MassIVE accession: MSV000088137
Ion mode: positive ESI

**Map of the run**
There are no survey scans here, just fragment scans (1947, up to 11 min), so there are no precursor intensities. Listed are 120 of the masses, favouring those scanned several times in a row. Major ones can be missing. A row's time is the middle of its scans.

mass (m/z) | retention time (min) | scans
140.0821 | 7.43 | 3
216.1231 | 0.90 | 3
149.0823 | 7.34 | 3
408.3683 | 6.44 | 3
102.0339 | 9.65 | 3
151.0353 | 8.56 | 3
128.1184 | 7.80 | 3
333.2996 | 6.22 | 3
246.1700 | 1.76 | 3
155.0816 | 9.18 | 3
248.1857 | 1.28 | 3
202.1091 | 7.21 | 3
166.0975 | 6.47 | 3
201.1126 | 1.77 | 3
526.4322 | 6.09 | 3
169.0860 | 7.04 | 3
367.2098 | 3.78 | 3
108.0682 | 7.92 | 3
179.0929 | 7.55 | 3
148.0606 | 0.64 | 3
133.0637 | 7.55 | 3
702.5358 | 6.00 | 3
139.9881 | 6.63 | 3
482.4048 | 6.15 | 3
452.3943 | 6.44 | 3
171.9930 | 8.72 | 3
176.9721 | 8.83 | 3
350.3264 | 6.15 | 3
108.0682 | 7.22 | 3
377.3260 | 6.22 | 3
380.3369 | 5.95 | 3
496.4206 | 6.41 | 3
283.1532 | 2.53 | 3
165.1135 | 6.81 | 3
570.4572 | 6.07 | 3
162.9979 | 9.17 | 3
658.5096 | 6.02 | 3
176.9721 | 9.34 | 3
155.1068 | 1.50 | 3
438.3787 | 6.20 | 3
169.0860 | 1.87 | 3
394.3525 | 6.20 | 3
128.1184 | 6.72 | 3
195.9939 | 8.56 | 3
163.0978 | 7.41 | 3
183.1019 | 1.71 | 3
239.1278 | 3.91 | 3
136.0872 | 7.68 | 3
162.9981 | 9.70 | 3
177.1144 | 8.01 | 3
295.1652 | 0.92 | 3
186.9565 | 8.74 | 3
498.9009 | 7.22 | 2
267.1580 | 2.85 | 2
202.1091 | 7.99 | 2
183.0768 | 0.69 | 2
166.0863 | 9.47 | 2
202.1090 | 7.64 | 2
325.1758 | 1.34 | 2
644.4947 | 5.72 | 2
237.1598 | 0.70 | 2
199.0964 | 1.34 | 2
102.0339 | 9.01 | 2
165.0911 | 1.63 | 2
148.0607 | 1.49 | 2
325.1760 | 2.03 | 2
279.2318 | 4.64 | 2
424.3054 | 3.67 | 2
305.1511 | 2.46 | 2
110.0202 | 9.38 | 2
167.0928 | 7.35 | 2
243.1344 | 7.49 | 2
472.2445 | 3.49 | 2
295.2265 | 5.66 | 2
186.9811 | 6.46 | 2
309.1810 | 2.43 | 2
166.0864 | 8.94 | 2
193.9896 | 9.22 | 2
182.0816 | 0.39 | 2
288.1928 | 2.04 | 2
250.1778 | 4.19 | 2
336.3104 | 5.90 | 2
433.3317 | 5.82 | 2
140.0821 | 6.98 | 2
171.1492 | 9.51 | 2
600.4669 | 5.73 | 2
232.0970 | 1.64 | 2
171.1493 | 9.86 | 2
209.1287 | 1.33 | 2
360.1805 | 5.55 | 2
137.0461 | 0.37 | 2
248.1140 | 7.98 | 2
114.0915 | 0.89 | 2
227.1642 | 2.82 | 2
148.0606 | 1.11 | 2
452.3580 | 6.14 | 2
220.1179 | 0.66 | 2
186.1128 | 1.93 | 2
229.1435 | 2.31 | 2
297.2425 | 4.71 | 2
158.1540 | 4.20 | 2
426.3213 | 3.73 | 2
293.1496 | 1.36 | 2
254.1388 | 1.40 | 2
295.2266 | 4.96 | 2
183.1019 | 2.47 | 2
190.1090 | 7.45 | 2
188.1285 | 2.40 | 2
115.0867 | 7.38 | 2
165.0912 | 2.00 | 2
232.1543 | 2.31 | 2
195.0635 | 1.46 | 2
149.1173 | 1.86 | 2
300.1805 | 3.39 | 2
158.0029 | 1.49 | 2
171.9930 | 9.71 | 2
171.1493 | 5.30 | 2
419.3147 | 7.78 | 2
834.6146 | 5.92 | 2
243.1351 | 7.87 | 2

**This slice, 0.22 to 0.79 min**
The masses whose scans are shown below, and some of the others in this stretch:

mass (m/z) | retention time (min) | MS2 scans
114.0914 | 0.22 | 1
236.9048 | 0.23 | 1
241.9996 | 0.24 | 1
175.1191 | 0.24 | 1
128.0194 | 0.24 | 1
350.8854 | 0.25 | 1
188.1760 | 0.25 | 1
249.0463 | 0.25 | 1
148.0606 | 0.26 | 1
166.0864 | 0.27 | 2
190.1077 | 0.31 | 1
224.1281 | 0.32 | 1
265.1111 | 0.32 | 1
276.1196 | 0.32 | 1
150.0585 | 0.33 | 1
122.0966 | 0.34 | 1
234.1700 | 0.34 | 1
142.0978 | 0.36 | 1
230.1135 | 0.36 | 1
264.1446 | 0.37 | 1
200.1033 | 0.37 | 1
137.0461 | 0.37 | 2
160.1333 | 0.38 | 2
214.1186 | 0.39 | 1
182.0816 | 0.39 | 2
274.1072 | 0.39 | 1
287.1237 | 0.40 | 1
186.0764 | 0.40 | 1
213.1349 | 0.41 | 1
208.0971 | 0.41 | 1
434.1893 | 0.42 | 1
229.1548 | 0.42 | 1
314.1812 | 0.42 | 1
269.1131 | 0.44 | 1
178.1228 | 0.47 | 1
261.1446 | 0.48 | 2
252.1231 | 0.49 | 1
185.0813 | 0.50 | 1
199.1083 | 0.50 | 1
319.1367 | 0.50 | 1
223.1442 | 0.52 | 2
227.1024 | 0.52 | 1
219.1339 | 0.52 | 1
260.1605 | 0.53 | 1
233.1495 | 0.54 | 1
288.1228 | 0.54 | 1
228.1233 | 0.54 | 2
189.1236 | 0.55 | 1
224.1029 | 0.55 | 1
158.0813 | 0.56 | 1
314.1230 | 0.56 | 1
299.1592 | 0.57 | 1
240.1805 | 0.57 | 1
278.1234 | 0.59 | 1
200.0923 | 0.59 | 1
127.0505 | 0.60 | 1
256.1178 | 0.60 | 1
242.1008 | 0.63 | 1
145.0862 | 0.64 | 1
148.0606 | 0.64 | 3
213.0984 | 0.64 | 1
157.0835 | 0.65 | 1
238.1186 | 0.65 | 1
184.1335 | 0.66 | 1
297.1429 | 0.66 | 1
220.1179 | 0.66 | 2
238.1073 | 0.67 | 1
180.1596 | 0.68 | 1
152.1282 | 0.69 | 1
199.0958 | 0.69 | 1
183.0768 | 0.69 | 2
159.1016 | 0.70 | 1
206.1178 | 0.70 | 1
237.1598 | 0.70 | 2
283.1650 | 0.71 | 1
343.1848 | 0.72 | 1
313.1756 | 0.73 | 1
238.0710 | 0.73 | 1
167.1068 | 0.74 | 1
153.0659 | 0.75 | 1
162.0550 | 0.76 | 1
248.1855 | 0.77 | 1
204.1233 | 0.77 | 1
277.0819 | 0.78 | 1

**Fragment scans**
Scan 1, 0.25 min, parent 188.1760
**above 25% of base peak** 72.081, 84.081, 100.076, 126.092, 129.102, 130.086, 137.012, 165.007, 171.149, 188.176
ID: Likely formula C9H21N3O ([M+H]+, ion C9H22N3O+). Estimated probability 0.90.
Ranked candidates for C9H21N3O [M+H]+: N1-Acetylspermidine, CC(=O)NCCCNCCCCN (0.28) | other (0.72)
Fragment ions: 72.081 C4H10N+ (C5H12N2O lost) | 84.081 C5H10N+ (C4H12N2O lost) | 100.076 C5H10NO+ (C4H12N2 lost) | 129.102 C6H13N2O+ (C3H9N lost) | 171.149 C9H19N2O+ (NH3 lost) | 188.176 precursor

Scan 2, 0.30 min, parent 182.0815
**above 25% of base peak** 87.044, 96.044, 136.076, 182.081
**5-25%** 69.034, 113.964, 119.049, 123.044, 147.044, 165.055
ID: The ion is C9H12NO3+. Estimated probability 1.00.
Fragment ions: 69.034 C4H5O+ (C5H7NO2 lost) | 87.044 C4H7O2+ (C5H5NO lost) | 96.044 C5H6NO+ (C4H6O2 lost) | 119.049 C8H7O+ (CH5NO2 lost) | 123.044 C7H7O2+ (C2H5NO lost) | 136.076 C8H10NO+ (CH2O2 lost) | 147.044 C9H7O2+ (H2O + NH3 lost) | 165.055 C9H9O3+ (NH3 lost) | 182.081 precursor

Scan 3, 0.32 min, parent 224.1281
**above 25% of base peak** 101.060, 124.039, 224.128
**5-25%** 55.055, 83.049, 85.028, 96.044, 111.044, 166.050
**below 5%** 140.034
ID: The ion is C12H18NO3+. Estimated probability 0.99.
Fragment ions: 55.055 C4H7+ (C8H11NO3 lost) | 83.049 C5H7O+ (C7H11NO2 lost) | 85.028 C4H5O2+ (C8H13NO lost) | 96.044 C5H6NO+ (C7H12O2 lost) | 101.060 C5H9O2+ (C7H9NO lost) | 111.044 C6H7O2+ (C6H11NO lost) | 124.039 C6H6NO2+ (C6H12O lost) | 140.034 C6H6NO3+ (C6H12 lost) | 166.050 C8H8NO3+ (C4H10 lost) | 224.128 precursor

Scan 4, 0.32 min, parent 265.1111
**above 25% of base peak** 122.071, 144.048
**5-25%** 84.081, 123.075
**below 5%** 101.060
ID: The ion is C12H17N4OS+. Estimated probability 1.00. Class: Diazines.
Fragment ions: 84.081 C5H10N+ (C7H7N3OS lost) | 122.071 C6H8N3+ (C6H9NOS lost) | 144.048 C6H10NOS+ (C6H7N3 lost)

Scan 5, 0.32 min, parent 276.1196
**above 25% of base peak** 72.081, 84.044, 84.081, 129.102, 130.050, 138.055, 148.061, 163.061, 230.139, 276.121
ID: Ion formula probably C10H18N3O6+. Estimated probability 0.76. Class: Carboxylic acids and derivatives. This scan alone may not settle the call.
Fragment ions: 72.081 C4H10N+ | 84.044 C4H6NO+ (C6H12N2O5 lost) | 84.081 C5H10N+ (C5H8N2O6 lost) | 129.102 C6H13N2O+ (C4H5NO5 lost) | 130.050 C5H8NO3+ (C5H10N2O3 lost) | 138.055 C7H8NO2+ (C3H10N2O4 lost) | 148.061 C5H10NO4+ (C5H8N2O2 lost) | 276.121 precursor

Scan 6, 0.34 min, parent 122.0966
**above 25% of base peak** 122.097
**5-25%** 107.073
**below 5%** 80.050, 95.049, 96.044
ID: Likely formula C8H11N ([M+H]+, ion C8H12N+). Estimated probability 0.98.
Ranked candidates for C8H11N [M+H]+: N,N-Dimethylaniline, CN(C)c1ccccc1 (0.48) | 2,4,6-Trimethylpyridine, Cc1cc(C)nc(C)c1 (0.18) | 2-Ethyl-5-methylpyridine, CCc1ccc(C)cn1 (0.04) | other (0.30)
Fragment ions: 80.050 C5H6N+ (C3H6 lost) | 107.073 C7H9N+• | 122.097 precursor

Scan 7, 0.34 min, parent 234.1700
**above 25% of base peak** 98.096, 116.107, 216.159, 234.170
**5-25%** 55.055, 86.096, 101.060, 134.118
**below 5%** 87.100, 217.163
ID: Likely formula C11H23NO4 ([M+H]+, ion C11H24NO4+). Estimated probability 0.97.
Ranked candidates for C11H23NO4 [M+H]+: CC(O)CN(CCCCC(=O)O)CC(C)O (in silico) (0.11) | other (0.89)
Fragment ions: 55.055 C4H7+ (C7H17NO4 lost) | 86.096 C5H12N+ (C6H12O4 lost) | 98.096 C6H12N+ (C5H12O4 lost) | 101.060 C5H9O2+ (C6H15NO2 lost) | 116.107 C6H14NO+ (C5H10O3 lost) | 134.118 C6H16NO2+ (C5H8O2 lost) | 216.159 C11H22NO3+ (H2O lost) | 234.170 precursor

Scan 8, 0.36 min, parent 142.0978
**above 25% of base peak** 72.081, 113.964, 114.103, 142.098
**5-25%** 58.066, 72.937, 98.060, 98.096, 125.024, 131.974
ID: The ion is C6H12N3O+. Estimated probability 0.95.
Ranked candidates for C6H11N3O [M+H]+: 2-imino-1,5,5-trimethylimidazolidin-4-one, CN1C(=N)NC(=O)C1(C)C (0.31) | other (0.69)
Fragment ions: 58.066 C3H8N+ (C3H4N2O lost) | 72.081 C4H10N+ (C2H2N2O lost) | 98.060 C5H8NO+ (CH4N2 lost) | 114.103 C5H12N3+ (CO lost) | 142.098 precursor

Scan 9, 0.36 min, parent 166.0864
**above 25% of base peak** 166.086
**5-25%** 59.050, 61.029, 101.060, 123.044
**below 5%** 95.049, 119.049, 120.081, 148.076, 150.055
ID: The ion is C9H12NO2+. Estimated probability 0.99.
Fragment ions: 59.050 C3H7O+ (C6H5NO lost) | 61.029 C2H5O2+ (C7H7N lost) | 95.049 C6H7O+ (C3H5NO lost) | 101.060 C5H9O2+ (C4H3N lost) | 119.049 C8H7O+ (CH5NO lost) | 120.081 C8H10N+ (CH2O2 lost) | 123.044 C7H7O2+ (C2H5N lost) | 148.076 C9H10NO+ (H2O lost) | 150.055 C8H8NO2+ (CH4 lost) | 166.086 precursor

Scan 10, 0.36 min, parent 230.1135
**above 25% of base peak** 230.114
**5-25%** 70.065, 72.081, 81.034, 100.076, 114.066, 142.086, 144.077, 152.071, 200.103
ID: Likely formula C9H15N3O4 ([M+H]+, ion C9H16N3O4+). Estimated probability 0.74.
Fragment ions: 70.065 C4H8N+ (C5H8N2O4 lost) | 72.081 C4H10N+ (C5H6N2O4 lost) | 81.034 C5H5O+ (C4H11N3O3 lost) | 100.076 C5H10NO+ (C4H6N2O3 lost) | 114.066 C4H8N3O+ (C5H8O3 lost) | 142.086 C7H12NO2+ (C2H4N2O2 lost) | 144.077 C5H10N3O2+ (C4H6O2 lost) | 152.071 C8H10NO2+ (CH6N2O2 lost) | 200.103 C8H14N3O3+ (CH2O lost) | 230.114 precursor

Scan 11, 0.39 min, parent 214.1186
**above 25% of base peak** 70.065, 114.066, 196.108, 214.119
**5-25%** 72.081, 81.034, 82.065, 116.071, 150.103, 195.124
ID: The ion is C9H16N3O3+. Estimated probability 0.99.
Fragment ions: 70.065 C4H8N+ (C5H8N2O3 lost) | 72.081 C4H10N+ (C5H6N2O3 lost) | 81.034 C5H5O+ (C4H11N3O2 lost) | 82.065 C5H8N+ (C4H8N2O3 lost) | 114.066 C4H8N3O+ (C5H8O2 lost) | 116.071 C5H10NO2+ (C4H6N2O lost) | 150.103 C8H12N3+ (CH2O2 + H2O lost) | 196.108 C9H14N3O2+ (H2O lost) | 214.119 precursor

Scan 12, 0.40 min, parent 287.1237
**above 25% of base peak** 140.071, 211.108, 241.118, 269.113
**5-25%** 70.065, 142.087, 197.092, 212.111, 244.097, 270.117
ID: Likely formula C12H18N2O6 ([M+H]+, ion C12H19N2O6+). Estimated probability 0.81.
Fragment ions: 70.065 C4H8N+ | 140.071 C7H10NO2+ (C5H9NO4 lost) | 142.087 C7H12NO2+ (C5H7NO4 lost) | 197.092 C9H13N2O3+ (C3H6O3 lost) | 211.108 C10H15N2O3+ (C2H4O3 lost) | 241.118 C11H17N2O4+ (CH2O2 lost) | 269.113 C12H17N2O5+ (H2O lost)

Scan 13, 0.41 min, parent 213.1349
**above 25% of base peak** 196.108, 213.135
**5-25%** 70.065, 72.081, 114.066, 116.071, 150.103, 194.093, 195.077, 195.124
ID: Likely formula C9H16N4O2 ([M+H]+, ion C9H17N4O2+). Estimated probability 0.84.
Fragment ions: 70.065 C4H8N+ (C5H9N3O2 lost) | 72.081 C4H10N+ (C5H7N3O2 lost) | 114.066 C4H8N3O+ (C5H9NO lost) | 116.071 C5H10NO2+ (C4H7N3 lost) | 150.103 C8H12N3+ (CH5NO2 lost) | 195.124 C9H15N4O+ (H2O lost) | 196.108 C9H14N3O2+ (NH3 lost) | 213.135 precursor

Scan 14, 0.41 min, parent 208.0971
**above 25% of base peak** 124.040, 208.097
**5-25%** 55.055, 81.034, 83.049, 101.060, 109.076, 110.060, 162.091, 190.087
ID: The ion is C11H14NO3+. Estimated probability 0.98.
Fragment ions: 55.055 C4H7+ (C7H7NO3 lost) | 81.034 C5H5O+ (C6H9NO2 lost) | 83.049 C5H7O+ (C6H7NO2 lost) | 101.060 C5H9O2+ (C6H5NO lost) | 110.060 C6H8NO+ (C5H6O2 lost) | 124.040 C6H6NO2+ (C5H8O lost) | 162.091 C10H12NO+ (CH2O2 lost) | 190.087 C11H12NO2+ (H2O lost) | 208.097 precursor

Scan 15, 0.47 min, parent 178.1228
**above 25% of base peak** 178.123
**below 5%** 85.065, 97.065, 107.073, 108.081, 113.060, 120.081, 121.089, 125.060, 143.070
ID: Likely formula C11H15NO ([M+H]+, ion C11H16NO+). Estimated probability 0.90.
Fragment ions: 85.065 C5H9O+ (C6H7N lost) | 97.065 C6H9O+ (C5H7N lost) | 107.073 C7H9N+• | 108.081 C7H10N+ (C4H6O lost) | 120.081 C8H10N+ (C3H6O lost) | 121.089 C8H11N+• | 178.123 precursor

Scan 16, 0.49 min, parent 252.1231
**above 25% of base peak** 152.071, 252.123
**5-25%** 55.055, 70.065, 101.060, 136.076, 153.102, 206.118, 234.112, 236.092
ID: The ion is C13H18NO4+. Estimated probability 0.99.
Fragment ions: 55.055 C4H7+ (C9H11NO4 lost) | 70.065 C4H8N+ (C9H10O4 lost) | 101.060 C5H9O2+ (C8H9NO2 lost) | 136.076 C8H10NO+ (C5H8O3 lost) | 152.071 C8H10NO2+ (C5H8O2 lost) | 206.118 C12H16NO2+ (CH2O2 lost) | 234.112 C13H16NO3+ (H2O lost) | 236.092 C12H14NO4+ (CH4 lost) | 252.123 precursor

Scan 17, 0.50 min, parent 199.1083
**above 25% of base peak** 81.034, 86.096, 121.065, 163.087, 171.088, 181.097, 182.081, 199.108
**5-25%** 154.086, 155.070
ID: The ion is C9H15N2O3+. Estimated probability 0.93.
Fragment ions: 81.034 C5H5O+ (C4H10N2O2 lost) | 86.096 C5H12N+ (C4H3NO3 lost) | 121.065 C8H9O+ (CH6N2O2 lost) | 154.086 C8H12NO2+ (CH3NO lost) | 155.070 C8H11O3+ (CH4N2 lost) | 163.087 C9H11N2O+ (2 H2O lost) | 181.097 C9H13N2O2+ (H2O lost) | 182.081 C9H12NO3+ (NH3 lost) | 199.108 precursor

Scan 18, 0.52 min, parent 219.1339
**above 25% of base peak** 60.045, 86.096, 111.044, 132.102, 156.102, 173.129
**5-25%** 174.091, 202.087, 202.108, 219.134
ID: Likely formula C9H18N2O4 ([M+H]+, ion C9H19N2O4+). Estimated probability 0.98.
Ranked candidates for C9H18N2O4 [M+H]+: Ser-Ile, CCC(C)C(NC(=O)C(N)CO)C(=O)O (0.06) | Serylleucine, CC(C)CC(NC(=O)C(N)CO)C(=O)O (0.05) | other (0.89)
Fragment ions: 60.045 C2H6NO+ (C7H13NO3 lost) | 86.096 C5H12N+ (C4H7NO4 lost) | 111.044 C6H7O2+ | 132.102 C6H14NO2+ (C3H5NO2 lost) | 156.102 C8H14NO2+ (CH5NO2 lost) | 173.129 C8H17N2O2+ (CH2O2 lost) | 202.108 C9H16NO4+ (NH3 lost) | 219.134 precursor

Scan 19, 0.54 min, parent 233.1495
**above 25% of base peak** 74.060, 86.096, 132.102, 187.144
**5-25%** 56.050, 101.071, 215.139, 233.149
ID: Likely formula C10H20N2O4 ([M+H]+, ion C10H21N2O4+). Estimated probability 0.98. Class: Carboxylic acids and derivatives.
Fragment ions: 56.050 C3H6N+ (C7H15NO4 lost) | 74.060 C3H8NO+ (C7H13NO3 lost) | 86.096 C5H12N+ (C5H9NO4 lost) | 101.071 C4H9N2O+ (C6H12O3 lost) | 132.102 C6H14NO2+ (C4H7NO2 lost) | 187.144 C9H19N2O2+ (CH2O2 lost) | 215.139 C10H19N2O3+ (H2O lost) | 233.149 precursor

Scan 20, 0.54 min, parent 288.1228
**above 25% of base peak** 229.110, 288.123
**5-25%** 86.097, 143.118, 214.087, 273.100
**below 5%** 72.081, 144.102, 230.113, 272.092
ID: Ion formula probably C16H18NO4+. Estimated probability 0.59.
Fragment ions: 72.081 C4H10N+ | 86.097 C5H12N+ | 214.087 C13H12NO2+ (C3H6O2 lost) | 229.110 C14H15NO2+• | 272.092 C15H14NO4+ (CH4 lost) | 273.100 C15H15NO4+• | 288.123 precursor

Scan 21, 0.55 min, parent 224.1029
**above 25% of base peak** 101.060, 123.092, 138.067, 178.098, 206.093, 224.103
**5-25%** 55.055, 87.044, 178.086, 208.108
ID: The ion is C10H14N3O3+. Estimated probability 0.98.
Fragment ions: 55.055 C4H7+ (C6H7N3O3 lost) | 87.044 C4H7O2+ (C6H7N3O lost) | 101.060 C5H9O2+ (C5H5N3O lost) | 123.092 C7H11N2+ (C3H3NO3 lost) | 138.067 C6H8N3O+ (C4H6O2 lost) | 178.098 C9H12N3O+ (CH2O2 lost) | 206.093 C10H12N3O2+ (H2O lost) | 224.103 precursor

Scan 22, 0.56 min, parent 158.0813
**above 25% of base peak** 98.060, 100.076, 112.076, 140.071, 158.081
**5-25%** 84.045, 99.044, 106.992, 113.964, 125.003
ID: Likely formula C7H11NO3 ([M+H]+, ion C7H12NO3+). Estimated probability 0.78.
Ranked candidates for C7H11NO3 [M+H]+: N-acetylproline, CC(=O)N1CCCC1C(=O)O (0.14) | other (0.86)
Fragment ions: 84.045 C4H6NO+ (C3H6O2 lost) | 98.060 C5H8NO+ (C2H4O2 lost) | 99.044 C5H7O2+ (C2H5NO lost) | 100.076 C5H10NO+ (C2H2O2 lost) | 112.076 C6H10NO+ (CH2O2 lost) | 140.071 C7H10NO2+ (H2O lost) | 158.081 precursor

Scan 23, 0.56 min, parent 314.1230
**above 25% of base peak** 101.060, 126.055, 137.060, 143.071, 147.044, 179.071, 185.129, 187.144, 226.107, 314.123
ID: The ion is C14H20NO7+. This scan alone may not settle the call. Estimated probability 0.96.
Fragment ions: 101.060 C5H9O2+ | 126.055 C6H8NO2+ (C8H12O5 lost) | 137.060 C8H9O2+ (C6H11NO5 lost) | 143.071 C7H11O3+ (C7H9NO4 lost) | 147.044 C9H7O2+ (C5H13NO5 lost) | 179.071 C10H11O3+ (C4H9NO4 lost) | 226.107 C11H16NO4+ (C3H4O3 lost) | 314.123 precursor

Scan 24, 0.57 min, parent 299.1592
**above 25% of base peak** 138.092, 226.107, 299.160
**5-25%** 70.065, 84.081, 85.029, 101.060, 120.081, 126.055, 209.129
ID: Ion formula probably C14H23N2O5+. This ion alone may not settle the call. Estimated probability 0.79.
Fragment ions: 70.065 C4H8N+ | 84.081 C5H10N+ | 85.029 C4H5O2+ | 101.060 C5H9O2+ (C9H14N2O3 lost) | 120.081 C8H10N+ (C6H13NO5 lost) | 126.055 C6H8NO2+ (C8H15NO3 lost) | 138.092 C8H12NO+ (C6H11NO4 lost) | 209.129 C11H17N2O2+ (C3H6O3 lost) | 226.107 C11H16NO4+ (C3H7NO lost) | 299.160 precursor

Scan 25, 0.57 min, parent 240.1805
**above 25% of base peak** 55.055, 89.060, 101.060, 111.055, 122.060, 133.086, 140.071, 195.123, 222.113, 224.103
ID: Ion formula probably C10H26NO5+.

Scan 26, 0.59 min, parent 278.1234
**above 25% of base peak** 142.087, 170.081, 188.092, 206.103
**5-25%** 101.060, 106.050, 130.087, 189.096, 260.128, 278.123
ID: Likely formula C11H19NO7 ([M+H]+, ion C11H20NO7+). Estimated probability 0.99.
Fragment ions: 101.060 C5H9O2+ (C6H11NO5 lost) | 106.050 C3H8NO3+ (C8H12O4 lost) | 130.087 C6H12NO2+ (C5H8O5 lost) | 142.087 C7H12NO2+ (C4H8O5 lost) | 170.081 C8H12NO3+ (C3H8O4 lost) | 188.092 C8H14NO4+ (C3H6O3 lost) | 206.103 C8H16NO5+ (C3H4O2 lost) | 278.123 precursor

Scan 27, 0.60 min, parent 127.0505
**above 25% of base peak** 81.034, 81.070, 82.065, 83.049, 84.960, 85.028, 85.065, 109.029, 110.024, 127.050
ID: Likely formula C5H6N2O2 ([M+H]+, ion C5H7N2O2+).

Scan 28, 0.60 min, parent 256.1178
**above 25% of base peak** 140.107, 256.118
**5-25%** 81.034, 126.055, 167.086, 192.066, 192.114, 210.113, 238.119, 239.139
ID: Ion formula probably C12H18NO5+. Estimated probability 0.83.
Fragment ions: 81.034 C5H5O+ (C7H13NO4 lost) | 126.055 C6H8NO2+ (C6H10O3 lost) | 140.107 C8H14NO+ (C4H4O4 lost) | 192.066 C10H10NO3+ | 210.113 C11H16NO3+ (CH2O2 lost) | 256.118 precursor

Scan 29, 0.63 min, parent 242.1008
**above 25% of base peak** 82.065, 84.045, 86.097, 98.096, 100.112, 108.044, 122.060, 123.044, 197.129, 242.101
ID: Ion formula probably C9H17NNaO5+. This scan alone may not settle the call. Estimated probability 0.67.
Ranked candidates for C9H17NO5 [M+Na]+: pantothenic acid, CC(C)(CO)C(O)C(=O)NCCC(=O)O (0.18) | other (0.82)
Fragment ions: 82.065 C5H8N+ (C4H9NaO5 lost) | 84.045 C4H6NO+ (C5H11NaO4 lost) | 86.097 C5H12N+ (C4H5NaO5 lost) | 98.096 C6H12N+ (C3H5NaO5 lost) | 100.112 C6H14N+ (C3H3NaO5 lost) | 108.044 C6H6NO+ | 122.060 C7H8NO+ | 123.044 C7H7O2+ | 242.101 precursor

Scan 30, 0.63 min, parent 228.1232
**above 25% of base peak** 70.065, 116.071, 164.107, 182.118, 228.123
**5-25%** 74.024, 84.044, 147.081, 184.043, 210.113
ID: Likely formula C11H17NO4 ([M+H]+, ion C11H18NO4+). Estimated probability 0.96. Class: Carboxylic acids and derivatives.
Fragment ions: 70.065 C4H8N+ (C7H10O4 lost) | 74.024 C2H4NO2+ (C9H14O2 lost) | 84.044 C4H6NO+ (C7H12O3 lost) | 116.071 C5H10NO2+ (C6H8O2 lost) | 147.081 C10H11O+ | 164.107 C10H14NO+ (CH2O2 + H2O lost) | 182.118 C10H16NO2+ (CH2O2 lost) | 210.113 C11H16NO3+ (H2O lost) | 228.123 precursor

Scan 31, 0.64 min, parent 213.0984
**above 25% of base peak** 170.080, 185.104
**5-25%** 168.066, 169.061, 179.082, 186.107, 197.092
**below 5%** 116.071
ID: Likely formula C8H12N4O3 ([M+H]+, ion C8H13N4O3+). Estimated probability 0.92.
Ranked candidates for C8H12N4O3 [M+H]+: CN(C=O)c1c(N)n(C)c(=O)n(C)c1=O (0.48) | other (0.52)
Fragment ions: 116.071 C5H10NO2+ (C3H3N3O lost) | 169.061 C7H9N2O3+ (CH4N2 lost) | 170.080 C6H10N4O2+• | 185.104 C7H13N4O2+ (CO lost)

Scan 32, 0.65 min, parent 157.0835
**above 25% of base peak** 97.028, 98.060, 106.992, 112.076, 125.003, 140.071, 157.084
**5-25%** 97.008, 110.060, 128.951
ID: By mass alone: 112.076 C6H10NO+, 110.060 C6H8NO+, 98.060 C5H8NO+, 97.028 C5H5O2+. No formula scored well. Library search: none.

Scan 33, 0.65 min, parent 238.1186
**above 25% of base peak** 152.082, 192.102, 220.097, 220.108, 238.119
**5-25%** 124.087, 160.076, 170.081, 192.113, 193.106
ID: Ion formula probably C11H16N3O3+.

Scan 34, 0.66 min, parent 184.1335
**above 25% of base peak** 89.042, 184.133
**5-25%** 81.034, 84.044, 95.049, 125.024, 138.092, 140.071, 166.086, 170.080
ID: Ion formula probably C10H18NO2+. This scan alone may not settle the call. Estimated probability 0.87.
Fragment ions: 81.034 C5H5O+ (C5H13NO lost) | 84.044 C4H6NO+ (C6H12O lost) | 95.049 C6H7O+ (C4H11NO lost) | 138.092 C8H12NO+ (C2H6O lost) | 140.071 C7H10NO2+ (C3H8 lost) | 184.133 precursor

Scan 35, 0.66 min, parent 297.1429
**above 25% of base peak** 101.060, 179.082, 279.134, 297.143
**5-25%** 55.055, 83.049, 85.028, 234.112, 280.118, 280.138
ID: Precursor loses H2O to 279.134. By mass alone: 101.060 C5H9O2+, 85.028 C4H5O2+, 83.049 C5H7O+, 55.055 C4H7+. No formula scored well. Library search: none.

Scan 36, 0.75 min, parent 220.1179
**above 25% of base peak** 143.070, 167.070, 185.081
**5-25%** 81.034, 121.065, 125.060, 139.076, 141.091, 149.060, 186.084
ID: Likely formula C9H14O5 ([M+NH4]+, ion C9H18NO5+). Estimated probability 0.99.
Ranked candidates for C9H14O5 [M+NH4]+: 3-hydroxy-4-(6-oxooxan-2-yl)butanoic acid, O=C(O)CC(O)CC1CCCC(=O)O1 (0.04) | 4-oxononanedioic acid, O=C(O)CCCCC(=O)CCC(=O)O (0.04) | O=C(O)CCC1CCC(CC(=O)O)O1 (in silico) (0.03) | other (0.89)
Fragment ions: 81.034 C5H5O+ | 121.065 C8H9O+ | 125.060 C7H9O2+ | 139.076 C8H11O2+ | 141.091 C8H13O2+ (CH5NO3 lost) | 143.070 C7H11O3+ (C2H7NO2 lost) | 149.060 C9H9O2+ | 167.070 C9H11O3+ (2 H2O + NH3 lost) | 185.081 C9H13O4+ (H2O + NH3 lost)

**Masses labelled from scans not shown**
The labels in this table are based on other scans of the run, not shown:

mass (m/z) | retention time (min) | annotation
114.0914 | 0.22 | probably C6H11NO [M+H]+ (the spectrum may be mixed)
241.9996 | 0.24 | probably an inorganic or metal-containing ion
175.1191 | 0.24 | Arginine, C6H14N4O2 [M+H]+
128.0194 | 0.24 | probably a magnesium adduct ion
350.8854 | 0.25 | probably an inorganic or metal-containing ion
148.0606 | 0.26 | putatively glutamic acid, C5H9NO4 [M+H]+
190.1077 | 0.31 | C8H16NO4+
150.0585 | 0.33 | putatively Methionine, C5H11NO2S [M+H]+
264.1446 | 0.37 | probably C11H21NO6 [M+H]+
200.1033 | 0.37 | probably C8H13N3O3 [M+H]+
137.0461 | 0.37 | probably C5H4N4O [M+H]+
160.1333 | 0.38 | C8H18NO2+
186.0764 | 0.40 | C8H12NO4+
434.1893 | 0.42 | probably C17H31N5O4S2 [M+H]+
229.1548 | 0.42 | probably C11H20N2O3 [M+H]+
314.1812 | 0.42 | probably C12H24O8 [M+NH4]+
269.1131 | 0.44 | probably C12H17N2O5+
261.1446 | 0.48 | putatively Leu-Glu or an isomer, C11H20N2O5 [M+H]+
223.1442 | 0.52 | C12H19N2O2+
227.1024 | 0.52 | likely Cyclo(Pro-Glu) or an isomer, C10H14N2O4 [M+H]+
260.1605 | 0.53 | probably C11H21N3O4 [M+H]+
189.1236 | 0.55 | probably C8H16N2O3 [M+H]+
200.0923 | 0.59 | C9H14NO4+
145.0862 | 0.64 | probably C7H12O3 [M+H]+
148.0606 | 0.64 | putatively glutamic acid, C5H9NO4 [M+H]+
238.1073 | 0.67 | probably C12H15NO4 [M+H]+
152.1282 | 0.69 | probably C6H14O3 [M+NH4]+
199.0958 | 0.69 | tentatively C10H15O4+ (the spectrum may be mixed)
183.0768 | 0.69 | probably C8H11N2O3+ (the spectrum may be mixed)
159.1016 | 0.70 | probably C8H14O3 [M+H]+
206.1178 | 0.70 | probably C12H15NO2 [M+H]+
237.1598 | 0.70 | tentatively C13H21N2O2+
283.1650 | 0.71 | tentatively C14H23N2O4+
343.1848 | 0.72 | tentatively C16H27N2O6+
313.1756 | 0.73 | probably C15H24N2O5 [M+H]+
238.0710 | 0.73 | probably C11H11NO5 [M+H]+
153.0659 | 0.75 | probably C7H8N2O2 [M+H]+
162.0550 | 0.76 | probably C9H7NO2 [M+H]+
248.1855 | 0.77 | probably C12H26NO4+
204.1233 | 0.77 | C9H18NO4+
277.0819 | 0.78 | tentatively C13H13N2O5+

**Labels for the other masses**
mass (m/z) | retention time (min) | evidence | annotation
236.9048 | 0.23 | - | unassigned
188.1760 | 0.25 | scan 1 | probably C9H21N3O [M+H]+
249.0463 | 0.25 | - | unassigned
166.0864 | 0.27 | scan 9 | C9H12NO2+
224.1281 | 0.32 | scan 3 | C12H18NO3+
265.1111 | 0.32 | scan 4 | C12H17N4OS+
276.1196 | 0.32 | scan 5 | tentatively C10H18N3O6+
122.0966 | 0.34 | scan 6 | probably C8H11N [M+H]+
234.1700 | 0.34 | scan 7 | probably C11H23NO4 [M+H]+
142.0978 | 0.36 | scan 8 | C6H12N3O+
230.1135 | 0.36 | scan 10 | probably C9H15N3O4 [M+H]+
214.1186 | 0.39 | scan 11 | C9H16N3O3+
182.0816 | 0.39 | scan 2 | C9H12NO3+
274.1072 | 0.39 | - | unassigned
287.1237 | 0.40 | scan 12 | probably C12H18N2O6 [M+H]+
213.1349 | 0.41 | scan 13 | probably C9H16N4O2 [M+H]+
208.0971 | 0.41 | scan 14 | C11H14NO3+
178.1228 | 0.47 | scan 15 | probably C11H15NO [M+H]+
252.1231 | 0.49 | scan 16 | C13H18NO4+
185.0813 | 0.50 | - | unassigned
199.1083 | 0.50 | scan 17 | C9H15N2O3+
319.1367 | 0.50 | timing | probably [M+Na]+ of the molecule that gives 314.1812 (C12H24O8)
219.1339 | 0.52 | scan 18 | probably C9H18N2O4 [M+H]+
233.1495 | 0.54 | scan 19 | probably C10H20N2O4 [M+H]+
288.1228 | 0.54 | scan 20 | tentatively C16H18NO4+
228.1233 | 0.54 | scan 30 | probably C11H17NO4 [M+H]+
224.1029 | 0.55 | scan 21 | C10H14N3O3+
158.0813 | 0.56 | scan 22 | probably C7H11NO3 [M+H]+
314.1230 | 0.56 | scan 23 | probably C14H20NO7+
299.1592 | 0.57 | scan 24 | tentatively C14H23N2O5+
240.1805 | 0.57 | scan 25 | tentatively C10H26NO5+
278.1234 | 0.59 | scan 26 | probably C11H19NO7 [M+H]+
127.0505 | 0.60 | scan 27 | probably C5H6N2O2 [M+H]+
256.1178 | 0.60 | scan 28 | tentatively C12H18NO5+
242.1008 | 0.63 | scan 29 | tentatively C9H17NNaO5+
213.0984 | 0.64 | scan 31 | probably C8H12N4O3 [M+H]+
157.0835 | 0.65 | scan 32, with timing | probably [M+Na]+ of the molecule that gives 152.1282 (C6H14O3)
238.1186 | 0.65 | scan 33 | tentatively C11H16N3O3+
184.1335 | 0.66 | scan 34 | tentatively C10H18NO2+
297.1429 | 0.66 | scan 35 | unassigned
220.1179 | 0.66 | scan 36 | probably C9H14O5 [M+NH4]+
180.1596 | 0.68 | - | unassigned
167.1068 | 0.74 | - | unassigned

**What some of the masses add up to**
- At 0.42 min, 2 masses probably come from one molecule, C12H24O8: 314.1812 [M+NH4]+ and 319.1367 [M+Na]+.
- At 0.69 min, 2 masses probably come from one molecule, C6H14O3: 152.1282 [M+NH4]+ and 157.0835 [M+Na]+.